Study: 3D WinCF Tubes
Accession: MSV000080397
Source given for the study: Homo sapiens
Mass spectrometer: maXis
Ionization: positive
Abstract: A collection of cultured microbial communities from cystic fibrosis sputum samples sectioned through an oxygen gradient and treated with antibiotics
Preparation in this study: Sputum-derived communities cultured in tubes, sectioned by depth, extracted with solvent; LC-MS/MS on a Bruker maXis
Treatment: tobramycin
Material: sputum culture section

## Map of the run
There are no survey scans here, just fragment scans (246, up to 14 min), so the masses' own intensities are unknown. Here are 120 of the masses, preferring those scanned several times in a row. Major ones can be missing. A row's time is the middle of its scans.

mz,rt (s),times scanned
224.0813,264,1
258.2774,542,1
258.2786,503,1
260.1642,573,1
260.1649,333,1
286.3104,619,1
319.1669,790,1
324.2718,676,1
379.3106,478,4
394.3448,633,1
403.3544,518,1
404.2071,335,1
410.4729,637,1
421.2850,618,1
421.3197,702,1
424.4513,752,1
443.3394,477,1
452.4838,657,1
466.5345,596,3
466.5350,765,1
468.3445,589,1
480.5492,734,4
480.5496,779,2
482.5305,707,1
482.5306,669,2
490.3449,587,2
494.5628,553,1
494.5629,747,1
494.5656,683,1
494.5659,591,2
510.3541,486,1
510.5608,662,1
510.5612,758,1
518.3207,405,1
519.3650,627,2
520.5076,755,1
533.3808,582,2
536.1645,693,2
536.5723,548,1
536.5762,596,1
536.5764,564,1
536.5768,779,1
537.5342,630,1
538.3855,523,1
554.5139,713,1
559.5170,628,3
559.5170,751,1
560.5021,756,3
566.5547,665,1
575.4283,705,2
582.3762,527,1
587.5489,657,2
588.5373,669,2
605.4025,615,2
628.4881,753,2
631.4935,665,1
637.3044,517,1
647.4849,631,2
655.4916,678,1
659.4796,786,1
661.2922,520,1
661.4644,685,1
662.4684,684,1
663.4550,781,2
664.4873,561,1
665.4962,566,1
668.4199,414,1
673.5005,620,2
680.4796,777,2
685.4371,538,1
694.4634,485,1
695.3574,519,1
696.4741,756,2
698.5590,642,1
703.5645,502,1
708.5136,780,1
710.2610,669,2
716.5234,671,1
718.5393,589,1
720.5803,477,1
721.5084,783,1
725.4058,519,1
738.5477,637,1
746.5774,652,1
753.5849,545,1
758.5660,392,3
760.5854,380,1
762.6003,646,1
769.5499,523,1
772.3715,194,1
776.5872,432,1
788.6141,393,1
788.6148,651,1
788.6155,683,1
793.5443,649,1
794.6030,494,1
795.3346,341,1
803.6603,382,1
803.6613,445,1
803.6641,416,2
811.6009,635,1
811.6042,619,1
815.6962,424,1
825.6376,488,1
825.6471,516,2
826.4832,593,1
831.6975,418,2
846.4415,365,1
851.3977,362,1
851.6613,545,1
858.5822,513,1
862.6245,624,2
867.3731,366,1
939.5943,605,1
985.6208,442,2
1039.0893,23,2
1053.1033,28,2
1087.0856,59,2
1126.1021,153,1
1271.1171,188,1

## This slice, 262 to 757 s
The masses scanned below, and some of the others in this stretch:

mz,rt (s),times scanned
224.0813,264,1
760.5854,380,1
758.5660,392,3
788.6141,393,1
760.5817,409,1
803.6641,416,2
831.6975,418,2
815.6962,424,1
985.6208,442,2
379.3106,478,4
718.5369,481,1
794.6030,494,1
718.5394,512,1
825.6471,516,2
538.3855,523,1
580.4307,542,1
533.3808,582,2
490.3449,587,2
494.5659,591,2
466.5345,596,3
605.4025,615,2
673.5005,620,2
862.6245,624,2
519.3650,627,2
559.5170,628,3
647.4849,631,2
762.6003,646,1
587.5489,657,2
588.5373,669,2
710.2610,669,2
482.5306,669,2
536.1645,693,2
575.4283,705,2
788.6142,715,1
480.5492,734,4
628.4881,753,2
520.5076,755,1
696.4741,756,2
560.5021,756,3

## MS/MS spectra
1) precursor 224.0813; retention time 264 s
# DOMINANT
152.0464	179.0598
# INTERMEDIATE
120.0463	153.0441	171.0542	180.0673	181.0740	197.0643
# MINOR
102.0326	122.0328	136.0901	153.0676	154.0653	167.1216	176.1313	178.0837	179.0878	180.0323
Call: C13H10N3O+; most likely C13H9N3O as [M+H]+. No structure assigned.
Peak assignments: 102.0326 C7H4N+; 154.0653 C11H8N+ loss of C2H2N2O; 171.0542 C10H7N2O+ loss of C3H3N; 179.0598 C12H7N2+ loss of CH3NO; 181.0740 C12H9N2+ loss of HNCO
Structure candidates for C13H9N3O [M+H]+, most likely first: phenazine-1-carboxamide, NC(=O)c1cccc2nc3ccccc3nc12, p=0.40; something else, p=0.60

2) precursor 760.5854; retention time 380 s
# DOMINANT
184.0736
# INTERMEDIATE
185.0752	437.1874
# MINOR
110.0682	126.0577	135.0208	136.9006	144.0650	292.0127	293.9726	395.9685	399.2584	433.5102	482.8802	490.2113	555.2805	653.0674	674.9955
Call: Lipid: PC 34:1 (C42H82NO8P, [M+H]+).
Peak assignments: 135.0208 C4H8O3P+; 144.0650 C6H10NO3+

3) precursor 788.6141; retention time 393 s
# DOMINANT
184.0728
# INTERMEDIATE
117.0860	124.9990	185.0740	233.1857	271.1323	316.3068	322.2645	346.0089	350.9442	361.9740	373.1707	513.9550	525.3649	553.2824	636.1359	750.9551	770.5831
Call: [M+H]+ of PC 36:1, C44H86NO8P (rule-based lipid annotation). Only the total of carbons and double bonds is known.
Peak assignments: 124.9990 C2H6O4P+; 271.1323 C17H19O3+

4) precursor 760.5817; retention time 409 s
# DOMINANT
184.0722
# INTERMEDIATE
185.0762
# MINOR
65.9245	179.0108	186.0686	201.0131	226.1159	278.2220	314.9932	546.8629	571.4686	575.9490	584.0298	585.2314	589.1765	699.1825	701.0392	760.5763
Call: Lipid: PC 34:1 (C42H82NO8P, [M+H]+).

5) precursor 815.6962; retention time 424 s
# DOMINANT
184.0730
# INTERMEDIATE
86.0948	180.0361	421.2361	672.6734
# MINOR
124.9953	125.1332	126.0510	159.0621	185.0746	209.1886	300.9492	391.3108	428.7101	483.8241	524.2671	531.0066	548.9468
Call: Lipid: SM 42:1;O2 (C47H95N2O6P, [M+H]+).
Peak assignments: 86.0948 C5H12N+; 125.1332 C9H17+; 209.1886 C14H25O+

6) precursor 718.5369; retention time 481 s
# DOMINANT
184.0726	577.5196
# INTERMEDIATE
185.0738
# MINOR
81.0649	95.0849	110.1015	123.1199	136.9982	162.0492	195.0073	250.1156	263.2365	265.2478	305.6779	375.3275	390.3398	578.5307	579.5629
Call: The ion is C39H77NO8P+.
Peak assignments: 95.0849 C7H11+; 136.9982 C3H6O4P+; 263.2365 C18H31O+; 375.3275 C25H43O2+; 577.5196 C37H69O4+

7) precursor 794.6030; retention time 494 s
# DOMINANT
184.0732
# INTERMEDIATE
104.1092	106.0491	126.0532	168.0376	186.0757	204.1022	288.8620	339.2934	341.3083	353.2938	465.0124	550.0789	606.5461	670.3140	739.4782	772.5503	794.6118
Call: Level 3: PC O-38:5 | C46H84NO7P | [M+H]+.
Peak assignments: 106.0491 C3H8NO3+; 126.0532 C6H8NO2+; 204.1022 C12H14NO2+; 606.5461 C38H72NO4+; 794.6118 C46H85NO7P+ (precursor)

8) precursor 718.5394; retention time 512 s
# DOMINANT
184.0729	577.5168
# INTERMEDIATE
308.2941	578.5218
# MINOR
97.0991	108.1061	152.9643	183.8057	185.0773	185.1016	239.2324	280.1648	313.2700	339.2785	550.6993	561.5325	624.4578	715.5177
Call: The ion is C39H77NO8P+.
Peak assignments: 280.1648 C12H27NO4P+; 308.2941 C20H38NO+; 313.2700 C19H37O3+; 561.5325 C34H74O3P+; 577.5168 C37H69O4+; 624.4578 C32H67NO8P+ loss of C7H10

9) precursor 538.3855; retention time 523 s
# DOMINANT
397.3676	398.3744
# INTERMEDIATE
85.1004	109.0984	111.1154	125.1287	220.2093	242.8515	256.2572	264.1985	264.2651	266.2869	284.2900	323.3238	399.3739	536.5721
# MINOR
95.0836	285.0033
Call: LPE 22:0, C27H56NO7P, [M+H]+; lysophosphatidylethanolamine by its class-specific fragments.
Peak assignments: 85.1004 C6H13+; 111.1154 C8H15+; 397.3676 C25H49O3+

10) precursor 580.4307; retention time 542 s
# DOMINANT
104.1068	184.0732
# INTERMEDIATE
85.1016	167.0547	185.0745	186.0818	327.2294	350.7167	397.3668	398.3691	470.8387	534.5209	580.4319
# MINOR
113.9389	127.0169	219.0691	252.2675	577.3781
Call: [M+H]+ of LPC 22:0, C30H62NO7P (rule-based lipid annotation).
Peak assignments: 85.1016 C6H13+; 104.1068 C5H14NO+; 252.2675 C17H34N+; 327.2294 C15H36O5P+; 397.3668 C25H49O3+; 580.4319 C30H63NO7P+ (precursor)

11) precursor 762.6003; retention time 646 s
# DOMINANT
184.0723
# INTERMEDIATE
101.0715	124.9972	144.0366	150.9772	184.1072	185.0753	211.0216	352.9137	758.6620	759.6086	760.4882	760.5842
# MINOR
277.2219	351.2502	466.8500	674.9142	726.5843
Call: Fragments are those of a phosphatidylcholine. Mass fits PC 34:0, C42H84NO8P, as [M+H]+.
Peak assignments: 150.9772 C3H4O5P+; 351.2502 C21H35O4+

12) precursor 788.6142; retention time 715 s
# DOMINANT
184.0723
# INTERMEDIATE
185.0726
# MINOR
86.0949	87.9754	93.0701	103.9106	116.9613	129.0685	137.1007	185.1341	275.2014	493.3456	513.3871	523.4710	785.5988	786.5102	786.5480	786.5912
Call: [M+H]+ of PC 36:1, C44H86NO8P (rule-based lipid annotation). Only the total of carbons and double bonds is known.
Peak assignments: 86.0949 C5H12N+; 93.0701 C7H9+; 129.0685 C10H9+; 275.2014 C18H27O2+; 513.3871 C26H58O7P+; 523.4710 C33H63O4+

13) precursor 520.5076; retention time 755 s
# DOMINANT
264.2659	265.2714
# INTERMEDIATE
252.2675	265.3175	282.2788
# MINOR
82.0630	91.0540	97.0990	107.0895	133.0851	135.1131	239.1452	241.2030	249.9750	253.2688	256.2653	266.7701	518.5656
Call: Cer 18:1;O2/16:0, C34H67NO3, [M+H-H2O]+; ceramide by its class-specific fragments.
Peak assignments: 91.0540 C7H7+; 252.2675 C17H34N+; 264.2659 C18H34N+; 282.2788 C18H36NO+

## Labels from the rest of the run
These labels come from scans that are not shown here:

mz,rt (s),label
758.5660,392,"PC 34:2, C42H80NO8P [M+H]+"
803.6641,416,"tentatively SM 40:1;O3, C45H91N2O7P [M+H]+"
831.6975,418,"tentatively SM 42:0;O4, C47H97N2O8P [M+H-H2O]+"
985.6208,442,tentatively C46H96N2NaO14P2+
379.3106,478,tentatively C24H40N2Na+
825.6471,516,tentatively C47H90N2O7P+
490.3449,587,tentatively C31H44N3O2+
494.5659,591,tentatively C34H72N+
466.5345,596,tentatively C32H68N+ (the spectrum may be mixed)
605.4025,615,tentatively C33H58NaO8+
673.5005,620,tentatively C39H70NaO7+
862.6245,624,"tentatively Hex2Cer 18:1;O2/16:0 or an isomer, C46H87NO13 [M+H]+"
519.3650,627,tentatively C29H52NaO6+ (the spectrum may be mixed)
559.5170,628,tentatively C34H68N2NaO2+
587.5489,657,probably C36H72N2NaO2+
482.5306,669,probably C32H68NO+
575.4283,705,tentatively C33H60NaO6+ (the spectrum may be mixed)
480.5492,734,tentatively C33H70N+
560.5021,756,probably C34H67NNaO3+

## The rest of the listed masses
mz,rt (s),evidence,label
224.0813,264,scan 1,probably C13H9N3O [M+H]+
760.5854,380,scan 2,"PC 34:1, C42H82NO8P [M+H]+"
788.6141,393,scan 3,"PC 36:1, C44H86NO8P [M+H]+"
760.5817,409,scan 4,"PC 34:1, C42H82NO8P [M+H]+"
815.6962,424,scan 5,"SM 42:1;O2, C47H95N2O6P [M+H]+"
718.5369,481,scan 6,C39H77NO8P+
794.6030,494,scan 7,"PC O-38:5, C46H84NO7P [M+H]+"
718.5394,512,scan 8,C39H77NO8P+
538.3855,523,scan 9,"LPE 22:0, C27H56NO7P [M+H]+"
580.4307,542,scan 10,"LPC 22:0, C30H62NO7P [M+H]+"
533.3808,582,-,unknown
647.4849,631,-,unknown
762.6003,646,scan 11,"PC 34:0, C42H84NO8P [M+H]+"
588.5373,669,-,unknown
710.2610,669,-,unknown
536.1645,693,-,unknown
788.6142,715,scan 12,"PC 36:1, C44H86NO8P [M+H]+"
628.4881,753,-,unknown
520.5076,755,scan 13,"Cer 18:1;O2/16:0, C34H67NO3 [M+H-H2O]+"
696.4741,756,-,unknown